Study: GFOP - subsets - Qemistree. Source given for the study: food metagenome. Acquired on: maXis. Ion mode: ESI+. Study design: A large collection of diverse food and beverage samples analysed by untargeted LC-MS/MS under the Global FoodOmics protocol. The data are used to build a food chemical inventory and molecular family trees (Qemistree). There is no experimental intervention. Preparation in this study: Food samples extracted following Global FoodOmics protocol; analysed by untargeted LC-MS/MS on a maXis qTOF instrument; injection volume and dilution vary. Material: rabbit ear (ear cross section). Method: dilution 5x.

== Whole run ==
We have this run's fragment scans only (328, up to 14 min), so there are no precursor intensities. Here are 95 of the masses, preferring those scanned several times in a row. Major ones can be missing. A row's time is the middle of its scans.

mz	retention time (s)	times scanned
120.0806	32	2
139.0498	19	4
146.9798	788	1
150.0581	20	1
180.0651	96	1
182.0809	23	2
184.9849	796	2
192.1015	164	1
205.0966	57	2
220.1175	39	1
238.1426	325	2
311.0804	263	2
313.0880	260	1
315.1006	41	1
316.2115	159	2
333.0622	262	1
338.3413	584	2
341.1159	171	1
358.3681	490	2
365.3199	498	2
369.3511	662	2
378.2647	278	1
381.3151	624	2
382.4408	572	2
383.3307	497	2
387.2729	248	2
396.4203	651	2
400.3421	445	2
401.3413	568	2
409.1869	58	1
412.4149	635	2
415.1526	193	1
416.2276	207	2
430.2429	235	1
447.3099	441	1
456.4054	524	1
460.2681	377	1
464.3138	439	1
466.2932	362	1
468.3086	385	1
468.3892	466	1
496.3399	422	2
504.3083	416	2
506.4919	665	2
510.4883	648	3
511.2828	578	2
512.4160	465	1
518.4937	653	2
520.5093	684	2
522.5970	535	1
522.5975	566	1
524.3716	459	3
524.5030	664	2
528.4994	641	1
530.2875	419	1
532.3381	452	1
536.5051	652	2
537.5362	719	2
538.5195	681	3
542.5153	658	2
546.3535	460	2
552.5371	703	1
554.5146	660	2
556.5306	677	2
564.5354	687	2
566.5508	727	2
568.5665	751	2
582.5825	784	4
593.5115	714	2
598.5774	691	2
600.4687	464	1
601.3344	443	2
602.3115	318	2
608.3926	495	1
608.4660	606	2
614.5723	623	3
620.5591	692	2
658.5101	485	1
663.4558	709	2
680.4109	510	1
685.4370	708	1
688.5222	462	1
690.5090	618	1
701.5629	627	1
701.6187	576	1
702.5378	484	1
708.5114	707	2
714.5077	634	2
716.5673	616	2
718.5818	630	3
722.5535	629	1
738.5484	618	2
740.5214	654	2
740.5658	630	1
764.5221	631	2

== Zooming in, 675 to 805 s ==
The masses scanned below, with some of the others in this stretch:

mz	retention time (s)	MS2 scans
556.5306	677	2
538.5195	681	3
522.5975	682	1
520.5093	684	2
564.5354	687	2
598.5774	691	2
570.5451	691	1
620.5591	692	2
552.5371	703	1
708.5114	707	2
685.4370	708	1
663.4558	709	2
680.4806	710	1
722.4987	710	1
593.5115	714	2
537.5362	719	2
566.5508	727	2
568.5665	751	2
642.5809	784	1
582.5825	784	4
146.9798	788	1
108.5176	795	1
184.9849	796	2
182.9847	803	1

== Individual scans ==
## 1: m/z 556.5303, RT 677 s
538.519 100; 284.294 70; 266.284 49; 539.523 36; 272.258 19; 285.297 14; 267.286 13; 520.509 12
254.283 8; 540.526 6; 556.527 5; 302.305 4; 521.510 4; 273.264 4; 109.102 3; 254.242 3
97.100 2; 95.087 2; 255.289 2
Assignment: Probably Cer 34:0;O3, C34H69NO4, as [M+H]+. Confidence 0.87.
Peak assignments: 254.283 C17H36N+; 266.284 C18H36N+; 272.258 C16H34NO2+; 284.294 C18H38NO+; 302.305 C18H40NO2+; 520.509 C34H66NO2+ (2 H2O lost); 538.519 C34H68NO3+ (H2O lost); 556.527 precursor

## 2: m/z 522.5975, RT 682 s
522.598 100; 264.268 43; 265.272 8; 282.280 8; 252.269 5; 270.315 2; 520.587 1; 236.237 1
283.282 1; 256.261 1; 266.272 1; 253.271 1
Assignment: Ion formula probably C36H76N+.

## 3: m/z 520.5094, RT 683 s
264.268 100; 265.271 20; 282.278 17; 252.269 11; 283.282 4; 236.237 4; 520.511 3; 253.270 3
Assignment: [M+H-H2O]+ of Cer 18:1;O2/16:0, C34H67NO3 (rule-based lipid annotation).
Peak assignments: 252.269 C17H34N+; 264.268 C18H34N+; 282.278 C18H36NO+; 520.511 precursor

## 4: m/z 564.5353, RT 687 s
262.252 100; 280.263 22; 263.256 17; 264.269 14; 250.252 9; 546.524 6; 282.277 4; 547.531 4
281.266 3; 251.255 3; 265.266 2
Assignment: C36H70NO3+; most likely C36H69NO3 as [M+H]+. No structure assigned. Confidence 0.99. Likely class: Sphingolipids.
Peak assignments: 250.252 C17H32N+; 262.252 C18H32N+; 264.269 C18H34N+; 280.263 C18H34NO+; 546.524 C36H68NO2+ (H2O lost)

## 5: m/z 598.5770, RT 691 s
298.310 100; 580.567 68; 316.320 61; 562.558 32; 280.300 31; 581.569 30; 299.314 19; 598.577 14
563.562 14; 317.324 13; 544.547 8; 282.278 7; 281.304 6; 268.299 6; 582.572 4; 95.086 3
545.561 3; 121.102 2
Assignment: A weak lead: Cer 37:0;O3, C37H75NO4, [M+H]+. Confidence 0.59.
Peak assignments: 268.299 C18H38N+; 280.300 C19H38N+; 282.278 C18H36NO+; 298.310 C19H40NO+; 316.320 C19H42NO2+; 544.547 C37H70NO+ (3 H2O lost); 562.558 C37H72NO2+ (2 H2O lost); 580.567 C37H74NO3+ (H2O lost); 598.577 precursor

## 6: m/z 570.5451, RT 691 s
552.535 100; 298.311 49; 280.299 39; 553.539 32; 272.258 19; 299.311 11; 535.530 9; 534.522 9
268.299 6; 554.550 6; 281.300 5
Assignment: A weak lead: Cer 35:0;O3, C35H71NO4, [M+H]+. Confidence 0.63.
Peak assignments: 268.299 C18H38N+; 272.258 C16H34NO2+; 280.299 C19H38N+; 298.311 C19H40NO+; 534.522 C35H68NO2+ (2 H2O lost); 552.535 C35H70NO3+ (H2O lost)

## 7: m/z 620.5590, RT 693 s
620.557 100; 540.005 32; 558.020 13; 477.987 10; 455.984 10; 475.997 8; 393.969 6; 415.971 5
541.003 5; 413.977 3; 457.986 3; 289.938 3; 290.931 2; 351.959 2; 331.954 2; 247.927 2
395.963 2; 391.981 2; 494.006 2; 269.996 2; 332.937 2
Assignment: Comes out with scan 5, and together they fit one molecule, C37H75NO4, as [M+H]+ there and [M+Na]+ here. So this ion is probably C37H75NNaO4+.

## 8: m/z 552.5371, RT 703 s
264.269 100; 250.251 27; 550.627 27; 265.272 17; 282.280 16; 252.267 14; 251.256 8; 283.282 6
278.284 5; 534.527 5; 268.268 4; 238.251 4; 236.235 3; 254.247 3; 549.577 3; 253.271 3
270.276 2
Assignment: Lipid: Cer 18:1;O2/17:0 (C35H69NO3, [M+H]+). Double-bond positions are not determined.
Peak assignments: 250.251 C17H32N+; 252.267 C17H34N+; 264.269 C18H34N+; 278.284 C19H36N+; 282.280 C18H36NO+; 534.527 C35H68NO2+ (H2O lost)

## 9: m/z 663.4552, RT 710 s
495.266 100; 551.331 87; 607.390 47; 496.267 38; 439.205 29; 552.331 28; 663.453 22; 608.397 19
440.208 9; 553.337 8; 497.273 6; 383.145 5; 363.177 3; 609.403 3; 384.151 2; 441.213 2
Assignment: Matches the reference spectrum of Tris(2,4-di-tert-butylphenyl)phosphate. Formula C42H63O4P, ion [M+H]+, structure CC(C)(C)c1ccc(OP(=O)(Oc2ccc(C(C)(C)C)cc2C(C)(C)C)Oc2ccc(C(C)(C)C)cc2C(C)(C)C)c(C(C)(C)C)c1. Isomers are not excluded. Class: Organic acids and derivatives / Organic phosphoric acids and derivatives.
Peak assignments: 439.205 C26H32O4P+; 495.266 C30H40O4P+; 551.331 C34H48O4P+; 607.390 C38H56O4P+ (C4H8 lost); 608.397 C38H57O4P+•; 663.453 precursor

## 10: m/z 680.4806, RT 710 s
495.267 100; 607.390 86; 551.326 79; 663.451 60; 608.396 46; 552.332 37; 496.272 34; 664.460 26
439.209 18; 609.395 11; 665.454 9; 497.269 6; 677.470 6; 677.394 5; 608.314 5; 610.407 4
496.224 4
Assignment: Appears at about the same time as scan 9, and together they fit one molecule, C42H63O4P, as [M+H]+ there and [M+NH4]+ here. [M+NH4]+ of C42H63O4P, probably Tris(2,4-di-tert-butylphenyl)phosphate, CC(C)(C)c1ccc(OP(=O)(Oc2ccc(C(C)(C)C)cc2C(C)(C)C)Oc2ccc(C(C)(C)C)cc2C(C)(C)C)c(C(C)(C)C)c1. Confidence 0.80. Likely class: Organic phosphoric acids and derivatives.
Chance of each structure for C42H63O4P [M+NH4]+: 0.80 Tris(2,4-di-tert-butylphenyl)phosphate, CC(C)(C)c1ccc(OP(=O)(Oc2ccc(C(C)(C)C)cc2C(C)(C)C)Oc2ccc(C(C)(C)C)cc2C(C)(C)C)c(C(C)(C)C)c1; 0.20 not listed
Peak assignments: 495.267 C30H40O4P+; 551.326 C34H48O4P+; 607.390 C38H56O4P+ (C4H11N lost); 608.396 C38H57O4P+•; 663.451 C42H64O4P+ (NH3 lost); 664.460 C42H65O4P+•

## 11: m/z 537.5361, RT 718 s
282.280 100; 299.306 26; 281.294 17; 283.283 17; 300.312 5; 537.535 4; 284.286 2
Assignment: Tentatively N-[2-(hexadecanoylamino)ethyl]hexadecanamide, CCCCCCCCCCCCCCCC(=O)NCCNC(=O)CCCCCCCCCCCCCCC or a related isomer (C34H68N2O2, [M+H]+). Confidence 0.68. Likely class: Fatty Acyls.
Peak assignments: 281.294 C18H37N2+; 282.280 C18H36NO+; 299.306 C18H39N2O+; 537.535 precursor

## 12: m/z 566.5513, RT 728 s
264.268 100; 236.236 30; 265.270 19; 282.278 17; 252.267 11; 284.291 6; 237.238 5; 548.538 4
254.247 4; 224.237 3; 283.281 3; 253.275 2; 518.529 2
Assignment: Fragments are those of a ceramide. Mass fits Cer 18:1;O2/18:0, C36H71NO3, as [M+H]+.
Peak assignments: 236.236 C16H30N+; 252.267 C17H34N+; 264.268 C18H34N+; 282.278 C18H36NO+; 548.538 C36H70NO2+ (H2O lost)

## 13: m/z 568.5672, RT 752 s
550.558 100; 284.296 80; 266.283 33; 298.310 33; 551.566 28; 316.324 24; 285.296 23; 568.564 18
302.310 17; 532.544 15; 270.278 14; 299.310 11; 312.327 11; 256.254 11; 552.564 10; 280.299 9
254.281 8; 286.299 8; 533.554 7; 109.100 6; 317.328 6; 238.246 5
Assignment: [M+H]+ of C36H73NO3. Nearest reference: Cer 36:0;O2; the fit is partial. (ceramide).
Peak assignments: 266.283 C18H36N+; 284.296 C18H38NO+; 532.544 C36H70NO+ (2 H2O lost); 550.558 C36H72NO2+ (H2O lost); 568.564 precursor

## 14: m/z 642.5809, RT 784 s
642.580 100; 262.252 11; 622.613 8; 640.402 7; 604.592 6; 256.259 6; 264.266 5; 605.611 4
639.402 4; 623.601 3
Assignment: A weak lead: Cer 42:5;O2, C42H75NO3, [M+H]+.

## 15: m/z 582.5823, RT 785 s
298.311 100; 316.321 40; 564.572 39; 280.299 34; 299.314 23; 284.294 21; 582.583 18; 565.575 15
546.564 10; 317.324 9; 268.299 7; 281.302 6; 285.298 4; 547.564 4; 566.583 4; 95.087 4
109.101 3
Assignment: Probably Cer 37:0;O2, C37H75NO3, as [M+H]+. Confidence 0.78.
Peak assignments: 268.299 C18H38N+; 280.299 C19H38N+; 284.294 C18H38NO+; 298.311 C19H40NO+; 316.321 C19H42NO2+; 564.572 C37H74NO2+ (H2O lost); 582.583 precursor

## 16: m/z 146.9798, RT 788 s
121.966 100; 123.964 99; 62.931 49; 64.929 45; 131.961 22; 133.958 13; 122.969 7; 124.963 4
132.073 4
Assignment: Likely inorganic or metal-containing ion. Confidence 0.80.

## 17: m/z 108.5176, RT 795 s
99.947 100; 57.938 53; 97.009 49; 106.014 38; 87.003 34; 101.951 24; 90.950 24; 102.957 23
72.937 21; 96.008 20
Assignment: Likely inorganic or metal-containing ion. This scan alone may not settle the call. Confidence 0.71.

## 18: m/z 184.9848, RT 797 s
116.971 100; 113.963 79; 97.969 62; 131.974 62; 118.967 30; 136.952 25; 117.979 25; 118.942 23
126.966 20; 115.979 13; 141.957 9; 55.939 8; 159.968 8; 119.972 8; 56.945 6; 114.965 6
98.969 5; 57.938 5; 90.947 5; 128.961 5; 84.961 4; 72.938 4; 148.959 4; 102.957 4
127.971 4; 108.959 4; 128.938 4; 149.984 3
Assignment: Likely inorganic or metal-containing ion. Confidence 0.80.

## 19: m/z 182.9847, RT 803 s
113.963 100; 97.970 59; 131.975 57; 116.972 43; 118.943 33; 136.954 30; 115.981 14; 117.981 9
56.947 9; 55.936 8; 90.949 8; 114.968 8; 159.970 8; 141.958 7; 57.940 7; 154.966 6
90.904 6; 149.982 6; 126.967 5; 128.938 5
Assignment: Likely inorganic or metal-containing ion. Confidence 0.80.

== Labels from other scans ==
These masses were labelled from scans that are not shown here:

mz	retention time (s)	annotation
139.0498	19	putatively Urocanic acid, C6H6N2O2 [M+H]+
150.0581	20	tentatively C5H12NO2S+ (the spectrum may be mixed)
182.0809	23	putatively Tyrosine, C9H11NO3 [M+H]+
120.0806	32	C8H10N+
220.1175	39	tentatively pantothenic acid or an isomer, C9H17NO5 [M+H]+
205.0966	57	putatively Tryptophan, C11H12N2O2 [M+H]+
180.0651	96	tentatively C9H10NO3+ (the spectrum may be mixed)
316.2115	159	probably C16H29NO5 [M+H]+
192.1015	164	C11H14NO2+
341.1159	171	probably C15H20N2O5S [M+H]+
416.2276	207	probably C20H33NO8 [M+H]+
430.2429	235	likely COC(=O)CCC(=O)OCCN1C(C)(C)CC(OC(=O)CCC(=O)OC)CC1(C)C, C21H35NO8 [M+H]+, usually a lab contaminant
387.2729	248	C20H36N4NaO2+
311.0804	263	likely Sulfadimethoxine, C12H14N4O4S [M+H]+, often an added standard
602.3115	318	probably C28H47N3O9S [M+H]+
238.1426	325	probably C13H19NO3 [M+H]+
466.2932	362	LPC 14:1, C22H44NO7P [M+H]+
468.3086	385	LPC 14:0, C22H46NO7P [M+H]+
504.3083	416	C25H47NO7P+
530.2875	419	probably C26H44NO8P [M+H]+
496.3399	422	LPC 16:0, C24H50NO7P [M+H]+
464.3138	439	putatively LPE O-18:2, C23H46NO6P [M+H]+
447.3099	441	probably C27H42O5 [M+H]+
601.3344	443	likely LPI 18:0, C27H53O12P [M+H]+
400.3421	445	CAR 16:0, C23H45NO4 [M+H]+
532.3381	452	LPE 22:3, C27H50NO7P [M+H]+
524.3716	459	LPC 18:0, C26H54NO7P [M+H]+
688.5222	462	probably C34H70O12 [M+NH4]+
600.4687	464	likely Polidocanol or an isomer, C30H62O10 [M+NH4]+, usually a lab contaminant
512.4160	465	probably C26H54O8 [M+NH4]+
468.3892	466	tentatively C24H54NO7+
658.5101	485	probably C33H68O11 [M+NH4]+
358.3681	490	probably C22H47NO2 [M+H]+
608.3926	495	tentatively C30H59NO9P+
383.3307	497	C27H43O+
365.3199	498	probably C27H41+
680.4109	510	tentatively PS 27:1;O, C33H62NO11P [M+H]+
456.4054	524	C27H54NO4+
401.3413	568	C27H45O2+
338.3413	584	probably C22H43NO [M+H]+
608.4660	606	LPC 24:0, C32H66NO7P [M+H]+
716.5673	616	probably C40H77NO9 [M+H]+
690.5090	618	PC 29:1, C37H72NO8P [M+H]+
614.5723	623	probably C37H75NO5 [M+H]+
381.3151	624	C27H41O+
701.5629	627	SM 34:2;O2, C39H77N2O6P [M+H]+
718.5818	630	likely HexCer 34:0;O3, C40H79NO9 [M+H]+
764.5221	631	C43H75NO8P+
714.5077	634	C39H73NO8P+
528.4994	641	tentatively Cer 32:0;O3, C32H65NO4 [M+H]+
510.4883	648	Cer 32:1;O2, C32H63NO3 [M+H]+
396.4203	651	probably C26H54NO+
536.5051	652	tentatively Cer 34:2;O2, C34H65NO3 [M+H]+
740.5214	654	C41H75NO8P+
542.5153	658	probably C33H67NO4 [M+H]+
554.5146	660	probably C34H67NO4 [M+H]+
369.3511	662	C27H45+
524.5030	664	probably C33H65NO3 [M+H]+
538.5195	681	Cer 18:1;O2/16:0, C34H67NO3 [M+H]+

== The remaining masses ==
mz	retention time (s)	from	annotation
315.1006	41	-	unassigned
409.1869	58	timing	probably [2M+H]+ of the molecule that gives 205.0966 (putatively Tryptophan)
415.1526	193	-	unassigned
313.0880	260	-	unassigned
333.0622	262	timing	probably [M+Na]+ of the molecule that gives 311.0804 (likely Sulfadimethoxine), often an added standard
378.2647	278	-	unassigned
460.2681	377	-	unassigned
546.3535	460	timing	probably [M+Na]+ of the molecule that gives 524.3716 (LPC 18:0)
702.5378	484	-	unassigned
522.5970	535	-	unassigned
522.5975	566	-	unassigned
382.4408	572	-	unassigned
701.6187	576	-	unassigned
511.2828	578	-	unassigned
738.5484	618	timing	probably [M+Na]+ of the molecule that gives 716.5673 (C40H77NO9)
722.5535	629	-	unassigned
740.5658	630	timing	probably [M+Na]+ of the molecule that gives 718.5818 (likely HexCer 34:0;O3)
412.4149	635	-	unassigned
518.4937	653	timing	probably [M+H-H2O]+ of the molecule that gives 536.5051 (tentatively Cer 34:2;O2)
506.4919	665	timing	probably [M+H-H2O]+ of the molecule that gives 524.5030 (C33H65NO3)
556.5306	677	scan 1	likely Cer 34:0;O3, C34H69NO4 [M+H]+
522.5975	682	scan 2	tentatively C36H76N+
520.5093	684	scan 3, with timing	probably [M+H-H2O]+ of the molecule that gives 538.5195 (Cer 18:1;O2/16:0)
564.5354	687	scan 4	probably C36H69NO3 [M+H]+
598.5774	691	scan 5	tentatively Cer 37:0;O3, C37H75NO4 [M+H]+
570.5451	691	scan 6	tentatively Cer 35:0;O3, C35H71NO4 [M+H]+
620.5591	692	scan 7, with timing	probably [M+Na]+ of the molecule that gives 598.5774 (tentatively Cer 37:0;O3)
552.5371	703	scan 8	Cer 18:1;O2/17:0, C35H69NO3 [M+H]+
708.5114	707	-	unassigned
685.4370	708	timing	probably [M+Na]+ of the molecule that gives 663.4558 (putatively Tris(2,4-di-tert-butylphenyl)phosphate), usually a lab contaminant
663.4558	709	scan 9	putatively Tris(2,4-di-tert-butylphenyl)phosphate, C42H63O4P [M+H]+, usually a lab contaminant
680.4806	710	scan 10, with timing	probably [M+NH4]+ of the molecule that gives 663.4558 (putatively Tris(2,4-di-tert-butylphenyl)phosphate), usually a lab contaminant
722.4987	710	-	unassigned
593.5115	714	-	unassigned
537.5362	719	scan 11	tentatively N-[2-(hexadecanoylamino)ethyl]hexadecanamide or an isomer, C34H68N2O2 [M+H]+, usually a lab contaminant
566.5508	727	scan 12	Cer 18:1;O2/18:0, C36H71NO3 [M+H]+
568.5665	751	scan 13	tentatively Cer 36:0;O2 or an isomer, C36H73NO3 [M+H]+
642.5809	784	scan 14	tentatively Cer 42:5;O2, C42H75NO3 [M+H]+
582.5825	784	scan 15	likely Cer 37:0;O2, C37H75NO3 [M+H]+
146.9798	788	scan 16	probably an inorganic or metal-containing ion
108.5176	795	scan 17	probably an inorganic or metal-containing ion
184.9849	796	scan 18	probably an inorganic or metal-containing ion
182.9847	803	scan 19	probably an inorganic or metal-containing ion

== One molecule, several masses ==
- At 57 s, 2 masses probably come from one molecule, putatively Tryptophan (C11H12N2O2): 205.0966 [M+H]+ and 409.1869 [2M+H]+.
- At 263 s, 2 masses probably come from one molecule, likely Sulfadimethoxine (C12H14N4O4S), often an added standard: 311.0804 [M+H]+ and 333.0622 [M+Na]+.
- At 459 s, 2 masses probably come from one molecule, LPC 18:0 (C26H54NO7P): 524.3716 [M+H]+ and 546.3535 [M+Na]+.
- At 616 s, 2 masses probably come from one molecule, C40H77NO9: 716.5673 [M+H]+ and 738.5484 [M+Na]+.
- At 630 s, 2 masses probably come from one molecule, likely HexCer 34:0;O3 (C40H79NO9): 718.5818 [M+H]+ and 740.5658 [M+Na]+.
- At 652 s, 2 masses probably come from one molecule, tentatively Cer 34:2;O2 (C34H65NO3): 536.5051 [M+H]+ and 518.4937 [M+H-H2O]+.
- At 664 s, 2 masses probably come from one molecule, C33H65NO3: 524.5030 [M+H]+ and 506.4919 [M+H-H2O]+.
- At 681 s, 2 masses probably come from one molecule, Cer 18:1;O2/16:0 (C34H67NO3): 538.5195 [M+H]+ and 520.5093 [M+H-H2O]+.
- At 691 s, 2 masses probably come from one molecule, tentatively Cer 37:0;O3 (C37H75NO4): 598.5774 [M+H]+ and 620.5591 [M+Na]+.
- At 709 s, 3 masses probably come from one molecule, putatively Tris(2,4-di-tert-butylphenyl)phosphate (C42H63O4P), usually a lab contaminant: 663.4558 [M+H]+, 685.4370 [M+Na]+ and 680.4806 [M+NH4]+.